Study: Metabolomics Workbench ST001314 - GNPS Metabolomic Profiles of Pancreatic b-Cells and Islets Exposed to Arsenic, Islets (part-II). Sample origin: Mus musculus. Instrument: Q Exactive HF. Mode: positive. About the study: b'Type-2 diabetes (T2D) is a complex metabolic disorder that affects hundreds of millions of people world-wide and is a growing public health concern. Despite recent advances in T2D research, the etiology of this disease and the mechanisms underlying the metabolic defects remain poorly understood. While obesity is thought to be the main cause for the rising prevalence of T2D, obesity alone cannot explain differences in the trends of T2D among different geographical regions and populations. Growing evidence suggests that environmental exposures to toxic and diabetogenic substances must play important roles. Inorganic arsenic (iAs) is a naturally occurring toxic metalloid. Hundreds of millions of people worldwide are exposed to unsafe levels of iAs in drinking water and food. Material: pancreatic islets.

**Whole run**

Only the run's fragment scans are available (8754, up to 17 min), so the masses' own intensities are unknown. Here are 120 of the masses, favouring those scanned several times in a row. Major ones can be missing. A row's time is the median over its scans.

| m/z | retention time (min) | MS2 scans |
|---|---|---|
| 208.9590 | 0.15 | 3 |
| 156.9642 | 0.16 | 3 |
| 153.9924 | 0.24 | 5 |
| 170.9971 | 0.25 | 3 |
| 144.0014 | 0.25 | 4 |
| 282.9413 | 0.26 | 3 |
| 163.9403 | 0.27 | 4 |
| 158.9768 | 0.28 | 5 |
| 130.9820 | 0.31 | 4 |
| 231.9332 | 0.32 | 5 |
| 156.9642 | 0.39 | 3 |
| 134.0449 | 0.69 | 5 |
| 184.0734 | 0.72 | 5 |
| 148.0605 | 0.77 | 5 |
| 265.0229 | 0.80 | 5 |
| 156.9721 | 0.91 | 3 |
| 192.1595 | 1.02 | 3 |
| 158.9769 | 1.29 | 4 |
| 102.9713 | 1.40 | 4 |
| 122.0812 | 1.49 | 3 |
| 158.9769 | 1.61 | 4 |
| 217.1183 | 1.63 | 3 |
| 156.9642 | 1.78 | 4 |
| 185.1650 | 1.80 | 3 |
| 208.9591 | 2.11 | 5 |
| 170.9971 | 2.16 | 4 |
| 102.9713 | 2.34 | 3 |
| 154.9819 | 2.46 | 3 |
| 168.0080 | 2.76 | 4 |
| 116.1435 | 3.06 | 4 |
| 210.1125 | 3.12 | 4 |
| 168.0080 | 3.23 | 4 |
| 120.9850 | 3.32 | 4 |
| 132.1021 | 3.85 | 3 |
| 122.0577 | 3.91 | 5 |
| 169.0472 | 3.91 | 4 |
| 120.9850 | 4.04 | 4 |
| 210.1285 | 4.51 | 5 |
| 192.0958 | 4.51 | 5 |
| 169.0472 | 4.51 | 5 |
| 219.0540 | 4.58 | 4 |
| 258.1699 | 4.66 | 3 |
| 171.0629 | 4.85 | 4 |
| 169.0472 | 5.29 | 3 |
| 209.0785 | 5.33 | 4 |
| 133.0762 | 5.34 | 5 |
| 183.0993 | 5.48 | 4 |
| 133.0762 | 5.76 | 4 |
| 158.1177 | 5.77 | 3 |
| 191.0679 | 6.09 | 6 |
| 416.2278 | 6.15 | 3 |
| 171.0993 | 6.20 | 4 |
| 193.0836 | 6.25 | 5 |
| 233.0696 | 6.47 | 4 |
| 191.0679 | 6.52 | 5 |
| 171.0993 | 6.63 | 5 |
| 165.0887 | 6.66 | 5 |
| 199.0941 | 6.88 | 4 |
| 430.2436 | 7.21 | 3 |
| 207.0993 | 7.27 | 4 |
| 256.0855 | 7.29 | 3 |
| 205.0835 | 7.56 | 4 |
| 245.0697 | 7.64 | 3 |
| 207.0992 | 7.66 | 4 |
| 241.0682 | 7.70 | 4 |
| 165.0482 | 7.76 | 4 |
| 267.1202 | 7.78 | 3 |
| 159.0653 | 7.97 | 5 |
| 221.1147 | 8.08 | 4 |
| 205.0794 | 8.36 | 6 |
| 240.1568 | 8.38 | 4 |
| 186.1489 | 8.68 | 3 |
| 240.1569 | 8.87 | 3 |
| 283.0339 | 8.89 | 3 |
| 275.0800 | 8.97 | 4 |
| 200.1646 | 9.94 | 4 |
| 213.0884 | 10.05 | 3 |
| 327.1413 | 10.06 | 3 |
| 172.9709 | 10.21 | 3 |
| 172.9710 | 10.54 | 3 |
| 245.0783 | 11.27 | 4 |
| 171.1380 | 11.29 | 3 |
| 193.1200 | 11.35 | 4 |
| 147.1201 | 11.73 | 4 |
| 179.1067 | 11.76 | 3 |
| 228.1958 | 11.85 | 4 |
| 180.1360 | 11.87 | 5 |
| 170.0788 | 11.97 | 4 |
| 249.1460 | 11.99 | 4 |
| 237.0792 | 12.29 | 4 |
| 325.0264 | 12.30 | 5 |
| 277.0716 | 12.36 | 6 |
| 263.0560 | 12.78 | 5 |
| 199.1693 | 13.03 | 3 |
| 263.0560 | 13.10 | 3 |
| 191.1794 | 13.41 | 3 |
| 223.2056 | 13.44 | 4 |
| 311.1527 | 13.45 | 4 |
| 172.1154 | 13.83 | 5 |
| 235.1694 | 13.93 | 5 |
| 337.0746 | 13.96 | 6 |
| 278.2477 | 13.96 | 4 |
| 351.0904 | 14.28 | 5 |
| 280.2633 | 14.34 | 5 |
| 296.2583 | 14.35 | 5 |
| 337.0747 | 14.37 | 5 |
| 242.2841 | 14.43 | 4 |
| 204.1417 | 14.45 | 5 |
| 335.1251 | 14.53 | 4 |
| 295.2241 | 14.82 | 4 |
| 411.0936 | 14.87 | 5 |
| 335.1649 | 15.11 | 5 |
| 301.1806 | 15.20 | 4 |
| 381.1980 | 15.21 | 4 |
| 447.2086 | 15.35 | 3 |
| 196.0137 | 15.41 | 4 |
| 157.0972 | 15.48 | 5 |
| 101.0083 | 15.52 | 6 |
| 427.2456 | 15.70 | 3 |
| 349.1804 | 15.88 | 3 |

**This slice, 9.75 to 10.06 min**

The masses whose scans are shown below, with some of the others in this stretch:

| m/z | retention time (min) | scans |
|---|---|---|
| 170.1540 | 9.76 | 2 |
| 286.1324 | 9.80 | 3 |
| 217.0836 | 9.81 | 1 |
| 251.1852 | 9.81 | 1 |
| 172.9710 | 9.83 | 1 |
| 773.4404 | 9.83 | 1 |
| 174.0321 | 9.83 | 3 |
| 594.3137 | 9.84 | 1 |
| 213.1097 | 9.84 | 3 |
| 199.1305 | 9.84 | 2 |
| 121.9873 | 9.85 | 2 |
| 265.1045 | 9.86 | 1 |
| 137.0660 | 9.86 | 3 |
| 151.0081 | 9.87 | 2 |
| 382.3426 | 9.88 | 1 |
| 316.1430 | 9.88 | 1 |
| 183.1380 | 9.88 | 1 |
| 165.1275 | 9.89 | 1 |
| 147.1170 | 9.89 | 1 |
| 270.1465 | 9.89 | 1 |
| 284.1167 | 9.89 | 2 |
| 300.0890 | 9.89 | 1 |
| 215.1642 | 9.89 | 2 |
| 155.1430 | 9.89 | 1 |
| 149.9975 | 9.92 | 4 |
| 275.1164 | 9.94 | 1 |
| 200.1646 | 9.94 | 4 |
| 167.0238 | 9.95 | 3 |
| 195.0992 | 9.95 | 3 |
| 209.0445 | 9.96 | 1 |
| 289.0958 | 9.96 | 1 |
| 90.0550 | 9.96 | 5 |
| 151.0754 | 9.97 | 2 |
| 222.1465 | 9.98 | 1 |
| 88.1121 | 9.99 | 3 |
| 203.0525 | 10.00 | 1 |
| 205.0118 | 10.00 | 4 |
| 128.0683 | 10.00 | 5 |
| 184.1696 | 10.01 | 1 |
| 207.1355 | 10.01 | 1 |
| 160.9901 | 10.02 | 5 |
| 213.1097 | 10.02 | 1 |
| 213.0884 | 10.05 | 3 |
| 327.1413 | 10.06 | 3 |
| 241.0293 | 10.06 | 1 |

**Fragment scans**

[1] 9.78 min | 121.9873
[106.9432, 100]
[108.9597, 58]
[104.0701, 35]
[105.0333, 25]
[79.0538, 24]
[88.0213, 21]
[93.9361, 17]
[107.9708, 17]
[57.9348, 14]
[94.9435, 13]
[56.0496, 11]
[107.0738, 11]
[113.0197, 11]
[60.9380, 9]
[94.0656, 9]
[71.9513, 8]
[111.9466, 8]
Likely inorganic or metal-containing ion. A better scan would help confirm this.

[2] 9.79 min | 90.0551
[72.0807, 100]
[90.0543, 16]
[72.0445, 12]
Ion formula C3H8NO2+; adduct and structure open. Much of the strong signal is not assigned to this ion.

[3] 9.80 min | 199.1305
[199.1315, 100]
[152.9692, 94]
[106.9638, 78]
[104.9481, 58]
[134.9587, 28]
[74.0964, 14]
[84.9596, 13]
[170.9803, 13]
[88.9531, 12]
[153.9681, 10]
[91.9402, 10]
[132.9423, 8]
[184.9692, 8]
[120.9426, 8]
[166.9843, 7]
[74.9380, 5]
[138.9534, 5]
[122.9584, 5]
Likely inorganic or metal-containing ion.

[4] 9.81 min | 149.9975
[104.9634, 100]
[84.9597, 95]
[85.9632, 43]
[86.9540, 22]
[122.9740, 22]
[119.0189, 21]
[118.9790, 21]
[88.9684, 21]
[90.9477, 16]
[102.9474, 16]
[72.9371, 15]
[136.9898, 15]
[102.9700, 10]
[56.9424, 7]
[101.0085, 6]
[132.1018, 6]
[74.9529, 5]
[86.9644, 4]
Likely inorganic or metal-containing ion.

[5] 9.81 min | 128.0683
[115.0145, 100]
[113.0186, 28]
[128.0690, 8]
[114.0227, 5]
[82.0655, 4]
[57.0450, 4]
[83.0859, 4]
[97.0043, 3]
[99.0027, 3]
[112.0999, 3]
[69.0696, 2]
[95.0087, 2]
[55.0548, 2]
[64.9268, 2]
Ion formula C4H11NNaO2+; adduct and structure open. Another ion of the same compound would help confirm this. Much of the strong signal is not assigned to this ion.

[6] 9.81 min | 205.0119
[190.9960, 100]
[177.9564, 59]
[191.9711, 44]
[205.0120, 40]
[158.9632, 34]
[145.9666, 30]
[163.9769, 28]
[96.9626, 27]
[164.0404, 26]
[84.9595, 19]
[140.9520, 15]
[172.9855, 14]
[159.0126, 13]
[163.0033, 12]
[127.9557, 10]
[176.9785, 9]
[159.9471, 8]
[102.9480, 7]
Likely inorganic or metal-containing ion.

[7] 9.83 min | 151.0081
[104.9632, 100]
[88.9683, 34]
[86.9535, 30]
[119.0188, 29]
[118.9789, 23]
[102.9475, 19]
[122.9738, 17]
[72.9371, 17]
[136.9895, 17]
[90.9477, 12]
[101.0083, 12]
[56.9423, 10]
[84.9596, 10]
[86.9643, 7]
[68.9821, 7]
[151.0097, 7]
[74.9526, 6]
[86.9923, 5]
Likely inorganic or metal-containing ion.

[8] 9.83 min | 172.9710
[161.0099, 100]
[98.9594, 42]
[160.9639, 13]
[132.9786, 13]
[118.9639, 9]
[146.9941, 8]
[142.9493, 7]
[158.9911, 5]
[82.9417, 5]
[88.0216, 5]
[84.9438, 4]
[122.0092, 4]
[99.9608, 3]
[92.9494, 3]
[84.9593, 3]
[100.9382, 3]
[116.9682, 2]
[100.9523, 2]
Likely inorganic or metal-containing ion.

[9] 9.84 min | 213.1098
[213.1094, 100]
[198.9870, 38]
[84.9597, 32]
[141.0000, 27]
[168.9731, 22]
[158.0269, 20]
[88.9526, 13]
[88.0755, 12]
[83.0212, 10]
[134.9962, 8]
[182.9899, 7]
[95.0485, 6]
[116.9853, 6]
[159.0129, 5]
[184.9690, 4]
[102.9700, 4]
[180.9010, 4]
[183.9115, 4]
Best ion formula, uncertain: C9H18NaO4+. This spectrum alone may not be enough to confirm it. Much of the strong signal is not assigned to this ion.

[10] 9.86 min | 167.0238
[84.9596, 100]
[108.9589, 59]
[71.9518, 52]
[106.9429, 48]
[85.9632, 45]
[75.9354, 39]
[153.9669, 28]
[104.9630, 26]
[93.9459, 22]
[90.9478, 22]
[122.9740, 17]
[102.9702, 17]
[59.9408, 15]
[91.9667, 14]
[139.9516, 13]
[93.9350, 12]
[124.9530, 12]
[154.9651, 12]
Likely inorganic or metal-containing ion.

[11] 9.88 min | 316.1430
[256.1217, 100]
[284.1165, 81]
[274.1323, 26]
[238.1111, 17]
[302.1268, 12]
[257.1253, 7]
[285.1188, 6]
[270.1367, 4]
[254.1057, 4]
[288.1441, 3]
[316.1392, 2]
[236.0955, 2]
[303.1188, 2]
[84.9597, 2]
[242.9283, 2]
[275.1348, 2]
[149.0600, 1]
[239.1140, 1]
Likely metal adduct ion.

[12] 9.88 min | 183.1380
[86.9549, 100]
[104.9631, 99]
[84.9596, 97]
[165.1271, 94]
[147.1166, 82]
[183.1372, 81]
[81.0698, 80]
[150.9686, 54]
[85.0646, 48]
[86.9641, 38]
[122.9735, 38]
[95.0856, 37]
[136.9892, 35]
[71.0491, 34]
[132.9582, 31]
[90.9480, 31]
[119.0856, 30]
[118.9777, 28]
C11H19O2+; most likely C11H18O2 as [M+H]+. No structure assigned.

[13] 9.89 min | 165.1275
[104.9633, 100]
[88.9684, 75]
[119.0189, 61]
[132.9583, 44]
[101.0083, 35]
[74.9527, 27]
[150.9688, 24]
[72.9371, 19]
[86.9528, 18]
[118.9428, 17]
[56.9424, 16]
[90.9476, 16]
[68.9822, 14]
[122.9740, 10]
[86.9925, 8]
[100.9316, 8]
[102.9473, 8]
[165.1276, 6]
Appears at about the same time as scan 12, and together they fit one molecule, C11H18O2, as [M+H]+ there and [M+H-H2O]+ here. So this ion is probably C11H17O+.

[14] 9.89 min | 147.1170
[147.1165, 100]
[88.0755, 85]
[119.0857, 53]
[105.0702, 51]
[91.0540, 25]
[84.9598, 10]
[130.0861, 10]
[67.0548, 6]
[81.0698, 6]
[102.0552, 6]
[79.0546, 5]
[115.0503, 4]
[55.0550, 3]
Elutes with scan 12, and the two masses fit one molecule, C11H18O2, as [M+H]+ there and [M+H-2H2O]+ here. So this ion is probably C11H15+.
Fragment ions: 55.0550: C4H7+ (C7H8 lost); 67.0548: C5H7+ (C6H8 lost); 79.0546: C6H7+ (C5H8 lost); 81.0698: C6H9+ (C5H6 lost); 91.0540: C7H7+ (C4H8 lost); 105.0702: C8H9+ (C3H6 lost); 119.0857: C9H11+ (C2H4 lost); 147.1165: C11H15+ (precursor)

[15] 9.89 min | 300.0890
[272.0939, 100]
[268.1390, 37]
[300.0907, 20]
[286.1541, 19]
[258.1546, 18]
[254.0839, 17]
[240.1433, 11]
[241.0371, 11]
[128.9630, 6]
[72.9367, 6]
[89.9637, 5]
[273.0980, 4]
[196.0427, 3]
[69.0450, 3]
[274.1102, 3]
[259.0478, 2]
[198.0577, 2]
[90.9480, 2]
Likely iron adduct ion: FeC12H22NO4+.

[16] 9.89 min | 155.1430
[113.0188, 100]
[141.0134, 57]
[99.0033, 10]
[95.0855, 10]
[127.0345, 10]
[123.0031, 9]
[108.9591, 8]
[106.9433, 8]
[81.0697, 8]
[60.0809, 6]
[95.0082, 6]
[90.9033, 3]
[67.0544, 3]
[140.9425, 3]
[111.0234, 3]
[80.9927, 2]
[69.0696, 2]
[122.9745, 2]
C10H19O+; most likely C10H18O as [M+H]+. No structure assigned. Much of the strong signal is not assigned to this ion.

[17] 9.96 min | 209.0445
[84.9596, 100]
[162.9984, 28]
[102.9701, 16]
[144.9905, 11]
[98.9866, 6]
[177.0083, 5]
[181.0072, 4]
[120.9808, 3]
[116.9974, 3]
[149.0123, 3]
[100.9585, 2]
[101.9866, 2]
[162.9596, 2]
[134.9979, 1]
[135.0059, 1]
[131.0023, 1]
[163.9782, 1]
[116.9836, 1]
Likely calcium adduct ion: CaC5H12N3O2Na+.

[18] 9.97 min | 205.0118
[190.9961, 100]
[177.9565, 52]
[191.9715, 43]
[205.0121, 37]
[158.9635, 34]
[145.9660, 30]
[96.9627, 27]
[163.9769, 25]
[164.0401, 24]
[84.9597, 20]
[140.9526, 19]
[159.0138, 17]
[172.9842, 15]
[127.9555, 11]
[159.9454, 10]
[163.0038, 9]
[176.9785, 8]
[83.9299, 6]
Likely inorganic or metal-containing ion.

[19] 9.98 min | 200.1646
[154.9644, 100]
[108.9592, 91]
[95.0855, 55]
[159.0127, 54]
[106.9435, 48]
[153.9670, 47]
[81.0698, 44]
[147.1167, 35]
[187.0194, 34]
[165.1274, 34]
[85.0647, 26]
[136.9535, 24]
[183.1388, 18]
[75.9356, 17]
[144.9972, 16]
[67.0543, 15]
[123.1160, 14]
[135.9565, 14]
Comes out with scan 12, and the two masses fit one molecule, C11H18O2, as [M+H]+ there and [M+NH4]+ here. The ion is then C11H22NO2+.

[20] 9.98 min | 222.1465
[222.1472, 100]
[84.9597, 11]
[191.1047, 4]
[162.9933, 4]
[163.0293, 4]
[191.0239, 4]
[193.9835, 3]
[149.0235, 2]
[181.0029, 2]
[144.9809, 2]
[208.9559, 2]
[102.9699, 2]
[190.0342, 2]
Ion formula C11H21NNaO2+; adduct and structure open. Another ion of the same compound would help confirm this.

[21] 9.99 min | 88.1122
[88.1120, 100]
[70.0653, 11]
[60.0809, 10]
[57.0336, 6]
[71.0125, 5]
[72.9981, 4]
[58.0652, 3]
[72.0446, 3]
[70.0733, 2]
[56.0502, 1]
C5H14N+; most likely C5H13N as [M+H]+. No structure assigned.

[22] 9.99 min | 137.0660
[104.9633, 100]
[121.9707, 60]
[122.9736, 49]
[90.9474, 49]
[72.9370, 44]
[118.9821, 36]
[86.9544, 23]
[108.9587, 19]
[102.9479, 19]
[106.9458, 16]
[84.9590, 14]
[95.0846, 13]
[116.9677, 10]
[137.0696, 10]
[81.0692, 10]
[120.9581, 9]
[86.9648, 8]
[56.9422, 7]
Likely inorganic or metal-containing ion.

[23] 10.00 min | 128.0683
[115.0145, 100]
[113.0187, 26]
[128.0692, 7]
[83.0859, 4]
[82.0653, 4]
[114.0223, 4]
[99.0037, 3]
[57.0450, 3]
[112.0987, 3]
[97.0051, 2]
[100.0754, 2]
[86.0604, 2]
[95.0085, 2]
Ion formula C4H11NNaO2+; adduct and structure open. Another ion of the same compound would help confirm this. Much of the strong signal is not assigned to this ion.

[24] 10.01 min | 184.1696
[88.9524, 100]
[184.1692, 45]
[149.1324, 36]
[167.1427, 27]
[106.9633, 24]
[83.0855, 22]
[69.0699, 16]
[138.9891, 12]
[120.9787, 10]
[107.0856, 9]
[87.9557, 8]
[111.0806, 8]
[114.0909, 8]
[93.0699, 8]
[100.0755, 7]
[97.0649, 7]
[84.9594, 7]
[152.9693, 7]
Best ion formula, uncertain: C11H22NO+.

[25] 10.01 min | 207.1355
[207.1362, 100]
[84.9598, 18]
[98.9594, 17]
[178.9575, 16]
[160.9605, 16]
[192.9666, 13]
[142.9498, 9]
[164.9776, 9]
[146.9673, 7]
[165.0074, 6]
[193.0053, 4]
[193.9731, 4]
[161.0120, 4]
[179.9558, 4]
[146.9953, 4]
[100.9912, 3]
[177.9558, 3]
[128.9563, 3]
Ion formula C11H20NaO2+; adduct and structure open. Another ion of the same compound would help confirm this.

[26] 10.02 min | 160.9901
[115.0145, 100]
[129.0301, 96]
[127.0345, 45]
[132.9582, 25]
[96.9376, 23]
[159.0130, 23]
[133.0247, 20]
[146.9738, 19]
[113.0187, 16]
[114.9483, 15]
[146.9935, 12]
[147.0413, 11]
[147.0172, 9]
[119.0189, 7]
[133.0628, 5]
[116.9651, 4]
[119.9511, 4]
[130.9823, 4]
Likely magnesium adduct ion: MgC7H5OS+.

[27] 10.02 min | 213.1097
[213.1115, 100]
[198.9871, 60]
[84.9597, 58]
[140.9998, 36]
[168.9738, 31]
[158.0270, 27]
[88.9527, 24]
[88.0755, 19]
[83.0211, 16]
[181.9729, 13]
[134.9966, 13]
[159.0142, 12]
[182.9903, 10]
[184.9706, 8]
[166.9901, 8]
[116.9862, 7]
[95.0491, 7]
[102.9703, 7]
No annotation.

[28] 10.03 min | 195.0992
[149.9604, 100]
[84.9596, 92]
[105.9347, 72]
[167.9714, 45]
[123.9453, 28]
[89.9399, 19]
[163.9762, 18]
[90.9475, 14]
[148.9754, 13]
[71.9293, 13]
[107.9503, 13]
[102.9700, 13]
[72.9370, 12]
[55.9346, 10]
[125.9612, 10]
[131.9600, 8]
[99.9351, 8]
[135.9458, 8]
Likely inorganic or metal-containing ion.

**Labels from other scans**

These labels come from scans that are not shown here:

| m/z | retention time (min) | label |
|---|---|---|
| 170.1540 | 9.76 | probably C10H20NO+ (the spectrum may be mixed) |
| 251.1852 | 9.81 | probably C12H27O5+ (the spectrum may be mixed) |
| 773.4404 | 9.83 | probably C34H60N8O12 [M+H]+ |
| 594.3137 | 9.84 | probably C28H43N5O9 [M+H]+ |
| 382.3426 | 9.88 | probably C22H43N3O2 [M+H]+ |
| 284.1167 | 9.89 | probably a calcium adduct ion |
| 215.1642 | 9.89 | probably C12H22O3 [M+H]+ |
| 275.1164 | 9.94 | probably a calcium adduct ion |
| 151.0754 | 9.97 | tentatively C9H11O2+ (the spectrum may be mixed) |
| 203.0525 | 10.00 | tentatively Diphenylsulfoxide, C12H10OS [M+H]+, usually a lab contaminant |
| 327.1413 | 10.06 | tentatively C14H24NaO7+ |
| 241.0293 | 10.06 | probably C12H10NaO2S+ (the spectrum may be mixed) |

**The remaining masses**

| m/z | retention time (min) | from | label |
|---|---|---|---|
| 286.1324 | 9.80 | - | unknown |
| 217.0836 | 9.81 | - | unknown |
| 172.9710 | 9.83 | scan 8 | probably an inorganic or metal-containing ion |
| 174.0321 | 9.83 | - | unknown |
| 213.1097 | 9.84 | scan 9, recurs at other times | tentatively C9H18NaO4+ (the spectrum may be mixed) (perhaps background, or a peak's tail) |
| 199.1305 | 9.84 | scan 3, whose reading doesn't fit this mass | unknown |
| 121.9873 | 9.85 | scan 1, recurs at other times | probably an inorganic or metal-containing ion (perhaps background, or a peak's tail) |
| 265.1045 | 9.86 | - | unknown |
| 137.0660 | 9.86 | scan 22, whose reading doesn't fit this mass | unknown |
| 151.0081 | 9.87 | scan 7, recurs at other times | probably an inorganic or metal-containing ion (perhaps background, or a peak's tail) |
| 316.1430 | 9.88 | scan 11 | probably a metal adduct ion |
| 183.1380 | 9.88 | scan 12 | probably C11H18O2 [M+H]+ |
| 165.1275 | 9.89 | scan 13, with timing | probably [M+H-H2O]+ of the molecule that gives 183.1380 (C11H18O2) |
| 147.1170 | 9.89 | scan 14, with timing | probably [M+H-2H2O]+ of the molecule that gives 183.1380 (C11H18O2) |
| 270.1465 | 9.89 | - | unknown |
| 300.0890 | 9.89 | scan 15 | probably an iron adduct ion |
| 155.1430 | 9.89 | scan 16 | probably C10H18O [M+H]+ (the spectrum may be mixed) |
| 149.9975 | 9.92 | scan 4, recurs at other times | probably an inorganic or metal-containing ion (perhaps background, or a peak's tail) |
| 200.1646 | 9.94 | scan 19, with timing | probably [M+NH4]+ of the molecule that gives 183.1380 (C11H18O2) |
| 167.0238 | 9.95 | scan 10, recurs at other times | probably an inorganic or metal-containing ion (perhaps background, or a peak's tail) |
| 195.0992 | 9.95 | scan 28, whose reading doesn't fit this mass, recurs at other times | unknown (perhaps background, or a peak's tail) |
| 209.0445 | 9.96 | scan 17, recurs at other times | probably a calcium adduct ion (perhaps background, or a peak's tail) |
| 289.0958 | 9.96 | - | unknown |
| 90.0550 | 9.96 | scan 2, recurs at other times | probably C3H8NO2+ (the spectrum may be mixed) (perhaps background, or a peak's tail) |
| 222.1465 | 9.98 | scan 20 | probably C11H21NNaO2+ |
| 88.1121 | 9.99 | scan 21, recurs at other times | probably C5H13N [M+H]+ (perhaps background, or a peak's tail) |
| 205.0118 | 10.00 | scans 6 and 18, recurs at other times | probably an inorganic or metal-containing ion (perhaps background, or a peak's tail) |
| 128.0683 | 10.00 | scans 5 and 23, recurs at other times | probably C4H11NNaO2+ (the spectrum may be mixed) (perhaps background, or a peak's tail) |
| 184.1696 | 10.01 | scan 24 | tentatively C11H22NO+ |
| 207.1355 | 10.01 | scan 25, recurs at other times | probably C11H20NaO2+ (perhaps background, or a peak's tail) |
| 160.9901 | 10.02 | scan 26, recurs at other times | probably a magnesium adduct ion (perhaps background, or a peak's tail) |
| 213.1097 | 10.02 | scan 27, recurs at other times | unknown (perhaps background, or a peak's tail) |
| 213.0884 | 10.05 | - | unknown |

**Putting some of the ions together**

- At 9.88 min, 4 masses probably come from one molecule, C11H18O2: 183.1380 [M+H]+, 200.1646 [M+NH4]+, 165.1275 [M+H-H2O]+ and 147.1170 [M+H-2H2O]+.